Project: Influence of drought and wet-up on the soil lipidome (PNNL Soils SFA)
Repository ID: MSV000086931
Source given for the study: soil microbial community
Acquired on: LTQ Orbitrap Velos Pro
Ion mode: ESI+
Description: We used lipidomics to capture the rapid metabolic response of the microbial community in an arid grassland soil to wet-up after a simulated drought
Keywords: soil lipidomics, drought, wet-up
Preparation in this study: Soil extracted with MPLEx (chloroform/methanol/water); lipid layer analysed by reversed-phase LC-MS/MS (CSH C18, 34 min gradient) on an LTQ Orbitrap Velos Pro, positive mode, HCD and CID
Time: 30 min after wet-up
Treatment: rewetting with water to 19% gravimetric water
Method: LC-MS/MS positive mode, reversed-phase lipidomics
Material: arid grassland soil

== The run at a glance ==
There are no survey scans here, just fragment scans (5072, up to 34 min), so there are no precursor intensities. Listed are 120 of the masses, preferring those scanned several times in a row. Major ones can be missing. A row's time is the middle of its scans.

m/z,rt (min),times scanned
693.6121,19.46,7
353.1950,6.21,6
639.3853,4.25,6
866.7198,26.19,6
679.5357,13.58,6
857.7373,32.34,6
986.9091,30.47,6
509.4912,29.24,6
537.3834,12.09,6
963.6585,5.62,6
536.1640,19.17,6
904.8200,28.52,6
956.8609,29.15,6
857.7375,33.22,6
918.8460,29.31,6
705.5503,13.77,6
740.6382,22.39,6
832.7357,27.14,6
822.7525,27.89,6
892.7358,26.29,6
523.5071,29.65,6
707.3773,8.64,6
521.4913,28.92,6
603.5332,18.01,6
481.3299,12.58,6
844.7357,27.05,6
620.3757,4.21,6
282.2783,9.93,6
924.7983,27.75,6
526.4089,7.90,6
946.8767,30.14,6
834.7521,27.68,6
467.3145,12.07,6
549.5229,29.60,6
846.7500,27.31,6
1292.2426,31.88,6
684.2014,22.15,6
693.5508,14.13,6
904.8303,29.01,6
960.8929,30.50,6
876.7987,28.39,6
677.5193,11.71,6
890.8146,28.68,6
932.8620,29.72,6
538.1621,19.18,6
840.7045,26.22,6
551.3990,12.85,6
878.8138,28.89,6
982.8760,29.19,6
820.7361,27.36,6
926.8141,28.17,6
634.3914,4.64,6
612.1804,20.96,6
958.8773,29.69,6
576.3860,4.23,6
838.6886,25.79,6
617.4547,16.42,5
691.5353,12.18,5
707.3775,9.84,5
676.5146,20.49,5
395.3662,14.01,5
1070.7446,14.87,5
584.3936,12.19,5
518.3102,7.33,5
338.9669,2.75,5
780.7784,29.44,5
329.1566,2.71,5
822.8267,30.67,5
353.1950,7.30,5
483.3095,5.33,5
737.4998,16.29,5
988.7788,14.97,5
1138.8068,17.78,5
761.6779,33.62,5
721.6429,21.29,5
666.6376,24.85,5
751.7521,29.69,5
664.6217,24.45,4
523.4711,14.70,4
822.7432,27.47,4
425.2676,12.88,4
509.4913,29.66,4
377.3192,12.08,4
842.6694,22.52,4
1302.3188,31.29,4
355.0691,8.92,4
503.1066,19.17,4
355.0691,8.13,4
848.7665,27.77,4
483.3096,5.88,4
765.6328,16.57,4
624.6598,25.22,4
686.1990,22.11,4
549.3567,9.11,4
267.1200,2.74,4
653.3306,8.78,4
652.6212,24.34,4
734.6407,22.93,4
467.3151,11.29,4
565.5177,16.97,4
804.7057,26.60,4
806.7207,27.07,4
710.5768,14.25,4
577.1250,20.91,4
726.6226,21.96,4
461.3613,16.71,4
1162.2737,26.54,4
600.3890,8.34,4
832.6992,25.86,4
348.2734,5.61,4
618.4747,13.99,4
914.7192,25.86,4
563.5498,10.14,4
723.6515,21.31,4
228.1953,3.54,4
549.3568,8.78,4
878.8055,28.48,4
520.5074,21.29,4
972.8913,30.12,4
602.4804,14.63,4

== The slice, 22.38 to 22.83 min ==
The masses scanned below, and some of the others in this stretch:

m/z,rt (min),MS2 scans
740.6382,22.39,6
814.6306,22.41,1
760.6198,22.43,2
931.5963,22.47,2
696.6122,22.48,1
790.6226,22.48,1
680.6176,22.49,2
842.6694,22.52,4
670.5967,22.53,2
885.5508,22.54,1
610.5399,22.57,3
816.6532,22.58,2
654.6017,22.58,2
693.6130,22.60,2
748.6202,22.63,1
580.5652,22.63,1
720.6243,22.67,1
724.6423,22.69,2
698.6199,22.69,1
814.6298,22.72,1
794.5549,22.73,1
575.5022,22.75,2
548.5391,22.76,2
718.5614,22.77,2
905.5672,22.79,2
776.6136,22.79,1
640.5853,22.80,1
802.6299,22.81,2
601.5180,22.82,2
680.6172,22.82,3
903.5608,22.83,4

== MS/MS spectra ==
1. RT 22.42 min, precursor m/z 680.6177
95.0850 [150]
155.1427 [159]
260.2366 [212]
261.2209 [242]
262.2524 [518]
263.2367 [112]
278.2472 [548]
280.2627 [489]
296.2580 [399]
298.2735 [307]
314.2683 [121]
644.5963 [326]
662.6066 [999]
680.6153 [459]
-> Ion C42H82NO5+, likely [M+H]+ of C42H81NO5; structure open. Confidence 0.90.
Assigned peaks: 95.0850 C7H11+; 155.1427 C10H19O+; 260.2366 C18H30N+; 261.2209 C18H29O+; 262.2524 C18H32N+; 263.2367 C18H31O+; 278.2472 C18H32NO+; 280.2627 C18H34NO+; 296.2580 C18H34NO2+; 298.2735 C18H36NO2+; 314.2683 C18H36NO3+; 644.5963 C42H78NO3+; 662.6066 C42H80NO4+; 680.6153 C42H82NO5+ precursor

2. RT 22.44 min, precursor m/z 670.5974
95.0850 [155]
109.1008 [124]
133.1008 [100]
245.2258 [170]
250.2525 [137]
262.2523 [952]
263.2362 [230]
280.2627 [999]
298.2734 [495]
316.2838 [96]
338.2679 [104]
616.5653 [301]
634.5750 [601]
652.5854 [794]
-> A weak lead: Cer 40:1;O5, C40H79NO6, [M+H]+. Confidence 0.86.
Assigned peaks: 95.0850 C7H11+; 109.1008 C8H13+; 133.1008 C10H13+; 245.2258 C18H29+; 250.2525 C17H32N+; 262.2523 C18H32N+; 263.2362 C18H31O+; 280.2627 C18H34NO+; 298.2734 C18H36NO2+; 316.2838 C18H38NO3+; 338.2679 C20H36NO3+; 616.5653 C40H74NO3+; 634.5750 C40H76NO4+; 652.5854 C40H78NO5+

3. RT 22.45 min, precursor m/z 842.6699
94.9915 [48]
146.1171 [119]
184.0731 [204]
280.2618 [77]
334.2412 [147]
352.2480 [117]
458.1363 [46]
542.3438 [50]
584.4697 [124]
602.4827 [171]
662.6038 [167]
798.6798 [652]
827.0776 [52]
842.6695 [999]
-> Precursor loses CO2 to 798.6798. By mass alone: 146.1171 C7H16NO2+. Formula: undetermined. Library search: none.

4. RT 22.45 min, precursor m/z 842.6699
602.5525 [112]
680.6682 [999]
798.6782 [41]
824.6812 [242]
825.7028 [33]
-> Ion C48H92NO10+, likely [M+H]+ of C48H91NO10; structure open. A better scan would help confirm this. Confidence 0.75.
Assigned peaks: 798.6782 C47H92NO8+

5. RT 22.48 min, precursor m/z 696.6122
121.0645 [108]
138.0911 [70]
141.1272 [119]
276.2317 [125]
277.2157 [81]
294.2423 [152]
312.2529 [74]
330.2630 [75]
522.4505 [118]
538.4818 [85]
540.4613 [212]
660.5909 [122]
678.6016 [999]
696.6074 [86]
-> Ion C42H82NO6+, likely [M+H]+ of C42H81NO6; structure open. Confidence 0.93.
Assigned peaks: 121.0645 C8H9O+; 138.0911 C8H12NO+; 141.1272 C9H17O+; 276.2317 C18H30NO+; 277.2157 C18H29O2+; 294.2423 C18H32NO2+; 312.2529 C18H34NO3+; 330.2630 C18H36NO4+; 522.4505 C32H60NO4+; 538.4818 C33H64NO4+; 540.4613 C32H62NO5+; 660.5909 C42H78NO4+; 678.6016 C42H80NO5+; 696.6074 C42H82NO6+ precursor

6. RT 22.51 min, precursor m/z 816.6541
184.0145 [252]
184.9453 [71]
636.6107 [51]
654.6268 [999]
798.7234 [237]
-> Ion formula probably C46H90NO10+. A better scan would help confirm this. Confidence 0.86.
Assigned peaks: 654.6268 C45H82O2+•

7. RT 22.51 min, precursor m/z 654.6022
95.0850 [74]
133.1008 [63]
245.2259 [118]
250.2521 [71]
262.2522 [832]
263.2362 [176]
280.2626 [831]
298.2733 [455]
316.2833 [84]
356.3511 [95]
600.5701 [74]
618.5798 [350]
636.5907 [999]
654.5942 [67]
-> Ion C40H80NO5+, likely [M+H]+ of C40H79NO5; structure open. Confidence 0.97. Class: Sphingolipids.
Assigned peaks: 95.0850 C7H11+; 133.1008 C10H13+; 245.2259 C18H29+; 250.2521 C17H32N+; 262.2522 C18H32N+; 263.2362 C18H31O+; 280.2626 C18H34NO+; 298.2733 C18H36NO2+; 316.2833 C18H38NO3+; 356.3511 C22H46NO2+; 600.5701 C40H74NO2+; 618.5798 C40H76NO3+; 636.5907 C40H78NO4+; 654.5942 C40H80NO5+ precursor

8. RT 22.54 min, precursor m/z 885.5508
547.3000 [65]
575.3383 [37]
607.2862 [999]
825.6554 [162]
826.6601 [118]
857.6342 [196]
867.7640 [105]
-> Ion formula probably C55H73N4O6+. A better scan would help confirm this.

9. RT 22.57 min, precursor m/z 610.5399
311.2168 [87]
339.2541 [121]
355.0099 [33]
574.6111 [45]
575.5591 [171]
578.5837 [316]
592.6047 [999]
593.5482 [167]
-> Reads as inorganic or metal-containing ion. Confidence 0.80.

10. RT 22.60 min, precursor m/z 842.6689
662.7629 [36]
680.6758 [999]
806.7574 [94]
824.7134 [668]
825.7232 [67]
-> Ion formula probably C48H92NO10+. A better scan would help confirm this.

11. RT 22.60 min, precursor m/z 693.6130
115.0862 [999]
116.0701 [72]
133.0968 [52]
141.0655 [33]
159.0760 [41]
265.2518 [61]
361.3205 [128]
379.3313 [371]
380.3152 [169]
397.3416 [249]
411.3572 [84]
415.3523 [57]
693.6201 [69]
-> Ion C42H81N2O5+, likely [M+H]+ of C42H80N2O5; structure open. Confidence 0.96.
Assigned peaks: 115.0862 C5H11N2O+; 116.0701 C5H10NO2+; 133.0968 C5H13N2O2+; 159.0760 C6H11N2O3+; 265.2518 C18H33O+; 361.3205 C23H41N2O+; 379.3313 C23H43N2O2+; 380.3152 C23H42NO3+; 397.3416 C23H45N2O3+; 411.3572 C24H47N2O3+; 415.3523 C23H47N2O4+; 693.6201 C42H81N2O5+ precursor
Candidates for C42H80N2O5 [M+H]+, with the chance of each: 0.24 CCCCCCCCCCCCCCCC(CC(=O)NC(CCCN)C(=O)O)OC(=O)CCCCCCCCCC1CC1CCCCCC; 0.03 CCCCCCCCCC=CCCCCCCCC(=O)OC(CCCCCCCCC)CCCCCCCC(=O)NC(CCCN)C(=O)O; 0.03 CCCCCCCCC=CCCCCCCCCC(=O)OC(CCCCCCCCCCCCCCC)CC(=O)NC(CCCN)C(=O)O (in silico); 0.70 other

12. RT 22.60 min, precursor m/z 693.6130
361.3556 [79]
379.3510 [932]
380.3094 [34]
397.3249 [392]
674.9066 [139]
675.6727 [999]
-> Ion formula C42H81N2O5+; adduct and structure open. A better scan would help confirm this. Much of the strong signal is not assigned to this ion.

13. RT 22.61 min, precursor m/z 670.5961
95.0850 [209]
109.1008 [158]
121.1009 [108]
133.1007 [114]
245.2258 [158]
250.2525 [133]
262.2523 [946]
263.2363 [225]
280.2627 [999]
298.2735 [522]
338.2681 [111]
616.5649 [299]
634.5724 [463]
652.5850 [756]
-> A weak lead: Cer 40:1;O5, C40H79NO6, [M+H]+. Confidence 0.86.
Assigned peaks: 95.0850 C7H11+; 109.1008 C8H13+; 121.1009 C9H13+; 133.1007 C10H13+; 245.2258 C18H29+; 250.2525 C17H32N+; 262.2523 C18H32N+; 263.2363 C18H31O+; 280.2627 C18H34NO+; 298.2735 C18H36NO2+; 338.2681 C20H36NO3+; 616.5649 C40H74NO3+; 634.5724 C40H76NO4+; 652.5850 C40H78NO5+

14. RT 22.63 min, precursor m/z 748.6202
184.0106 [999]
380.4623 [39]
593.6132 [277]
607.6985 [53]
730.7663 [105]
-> Ion formula probably C42H87NO7P+. A better scan would help confirm this. Much of the strong signal is not assigned to this ion.

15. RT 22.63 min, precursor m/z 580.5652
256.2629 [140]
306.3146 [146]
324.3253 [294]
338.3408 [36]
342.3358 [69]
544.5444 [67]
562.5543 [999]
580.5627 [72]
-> A weak lead: Cer 37:1;O2, C37H73NO3, [M+H]+. Confidence 0.54.
Assigned peaks: 256.2629 C16H34NO+; 306.3146 C21H40N+; 324.3253 C21H42NO+; 342.3358 C21H44NO2+; 544.5444 C37H70NO+; 562.5543 C37H72NO2+; 580.5627 C37H74NO3+ precursor

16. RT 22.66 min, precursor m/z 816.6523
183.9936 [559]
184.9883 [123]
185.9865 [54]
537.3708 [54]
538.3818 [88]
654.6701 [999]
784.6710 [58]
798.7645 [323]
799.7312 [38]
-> Ion formula probably C46H90NO10+. A better scan would help confirm this.

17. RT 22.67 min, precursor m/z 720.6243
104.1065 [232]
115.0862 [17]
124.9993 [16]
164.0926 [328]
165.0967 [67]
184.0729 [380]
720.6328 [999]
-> By mass alone: 164.0926 C7H10N5+, 104.1065 C5H14NO+. Often a marker: 104.1065 (choline); isomers are possible. Formula: undetermined. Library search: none.

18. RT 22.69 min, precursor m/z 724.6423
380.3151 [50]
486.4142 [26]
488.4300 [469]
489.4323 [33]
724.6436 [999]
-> Level 4: C44H86NO6+.
Assigned peaks: 380.3151 C23H42NO3+; 486.4142 C28H56NO5+; 488.4300 C28H58NO5+; 724.6436 C44H86NO6+ precursor

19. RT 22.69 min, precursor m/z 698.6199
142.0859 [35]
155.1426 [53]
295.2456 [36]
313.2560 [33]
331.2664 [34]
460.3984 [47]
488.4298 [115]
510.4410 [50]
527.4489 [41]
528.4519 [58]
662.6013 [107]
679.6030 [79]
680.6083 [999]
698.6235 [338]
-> Reads as inorganic or metal-containing ion. A better scan would help confirm this. Confidence 0.78.

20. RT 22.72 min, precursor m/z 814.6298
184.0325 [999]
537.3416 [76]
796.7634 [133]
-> Ion formula probably C46H89NO8P+.

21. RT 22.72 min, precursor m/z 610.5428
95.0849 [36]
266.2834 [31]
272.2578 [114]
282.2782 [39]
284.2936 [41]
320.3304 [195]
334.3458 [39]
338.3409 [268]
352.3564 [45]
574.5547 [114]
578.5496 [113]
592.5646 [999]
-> Reads as inorganic or metal-containing ion. A better scan would help confirm this. Confidence 0.67.

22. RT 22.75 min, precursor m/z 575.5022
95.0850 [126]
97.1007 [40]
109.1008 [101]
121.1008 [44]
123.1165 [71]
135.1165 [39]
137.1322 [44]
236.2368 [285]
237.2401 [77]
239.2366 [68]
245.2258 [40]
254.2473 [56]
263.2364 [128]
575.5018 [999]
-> Ion formula C37H67O4+; adduct and structure open. Confidence 0.99. Class: Glycerolipids.
Assigned peaks: 95.0850 C7H11+; 97.1007 C7H13+; 109.1008 C8H13+; 121.1008 C9H13+; 123.1165 C9H15+; 135.1165 C10H15+; 137.1322 C10H17+; 239.2366 C16H31O+; 245.2258 C18H29+; 263.2364 C18H31O+; 575.5018 C37H67O4+ precursor

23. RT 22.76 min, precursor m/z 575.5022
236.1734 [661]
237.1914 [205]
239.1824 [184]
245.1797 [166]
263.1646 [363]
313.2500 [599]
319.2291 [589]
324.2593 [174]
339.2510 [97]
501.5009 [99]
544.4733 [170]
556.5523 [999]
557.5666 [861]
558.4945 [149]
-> Ion formula C37H67O4+; adduct and structure open. A better scan would help confirm this. Much of the strong signal is not assigned to this ion.

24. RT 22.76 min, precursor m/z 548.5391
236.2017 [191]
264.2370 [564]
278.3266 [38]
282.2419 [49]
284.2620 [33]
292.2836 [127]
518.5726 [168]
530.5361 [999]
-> Ion formula C36H70NO2+; adduct and structure open. A better scan would help confirm this.

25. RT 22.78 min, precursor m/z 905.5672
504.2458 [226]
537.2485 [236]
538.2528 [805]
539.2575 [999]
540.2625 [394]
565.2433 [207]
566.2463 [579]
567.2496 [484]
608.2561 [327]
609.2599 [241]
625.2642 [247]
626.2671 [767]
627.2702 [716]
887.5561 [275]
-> Tentatively C=Cc1c(C)c2cc3nc(c4c5nc(cc6[nH]c(cc1[nH]2)c(C)c6CC)C(C)=C5C(=O)OC4(O)C(=O)OC)C(CCC(=O)OCC=C(C)CCCC(C)CCCC(C)CCCC(C)C)C3C or a related isomer (C55H74N4O7, [M+H]+). The selected precursor is its M+2 isotope peak. Confidence 0.57.

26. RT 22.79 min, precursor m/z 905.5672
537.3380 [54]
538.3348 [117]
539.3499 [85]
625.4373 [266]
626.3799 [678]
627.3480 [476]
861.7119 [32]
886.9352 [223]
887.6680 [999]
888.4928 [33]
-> Ion formula probably C55H75N4O7+. The selected precursor is its M+2 isotope peak. Confidence 0.72.

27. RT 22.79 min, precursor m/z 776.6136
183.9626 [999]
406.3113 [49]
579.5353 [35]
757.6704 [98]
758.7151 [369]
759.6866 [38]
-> Ion formula probably C43H87NO8P+.

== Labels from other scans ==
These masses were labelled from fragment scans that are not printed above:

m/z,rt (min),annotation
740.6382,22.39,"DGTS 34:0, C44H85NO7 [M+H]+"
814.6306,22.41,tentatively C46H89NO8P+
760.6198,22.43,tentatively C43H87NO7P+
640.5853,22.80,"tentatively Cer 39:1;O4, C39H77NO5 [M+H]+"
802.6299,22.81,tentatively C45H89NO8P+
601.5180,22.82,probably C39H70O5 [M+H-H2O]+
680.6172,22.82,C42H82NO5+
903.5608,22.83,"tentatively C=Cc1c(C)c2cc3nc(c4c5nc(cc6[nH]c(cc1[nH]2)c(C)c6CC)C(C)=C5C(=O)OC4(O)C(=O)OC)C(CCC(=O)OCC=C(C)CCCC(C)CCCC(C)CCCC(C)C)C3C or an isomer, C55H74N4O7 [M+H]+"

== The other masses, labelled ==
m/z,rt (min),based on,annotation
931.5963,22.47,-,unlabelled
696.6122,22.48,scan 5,probably C42H81NO6 [M+H]+
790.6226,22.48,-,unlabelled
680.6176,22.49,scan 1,probably C42H81NO5 [M+H]+
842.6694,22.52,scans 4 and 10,probably C48H91NO10 [M+H]+
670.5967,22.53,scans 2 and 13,"tentatively Cer 40:1;O5, C40H79NO6 [M+H]+"
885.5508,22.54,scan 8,tentatively C55H73N4O6+
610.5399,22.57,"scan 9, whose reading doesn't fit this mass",unlabelled
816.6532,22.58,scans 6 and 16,tentatively C46H90NO10+
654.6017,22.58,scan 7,probably C40H79NO5 [M+H]+
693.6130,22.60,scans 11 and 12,probably C42H80N2O5 [M+H]+
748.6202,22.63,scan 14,tentatively C42H87NO7P+ (the spectrum may be mixed)
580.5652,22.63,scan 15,"tentatively Cer 37:1;O2, C37H73NO3 [M+H]+"
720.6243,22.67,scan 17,unlabelled
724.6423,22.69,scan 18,C44H86NO6+
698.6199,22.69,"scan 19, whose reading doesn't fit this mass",unlabelled
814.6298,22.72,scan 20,tentatively C46H89NO8P+
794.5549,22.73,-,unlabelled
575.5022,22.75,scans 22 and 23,C37H67O4+
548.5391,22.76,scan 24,probably C36H70NO2+
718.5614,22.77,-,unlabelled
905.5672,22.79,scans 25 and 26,perhaps an isotope peak of C55H75N4O7+
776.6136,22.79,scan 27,tentatively C43H87NO8P+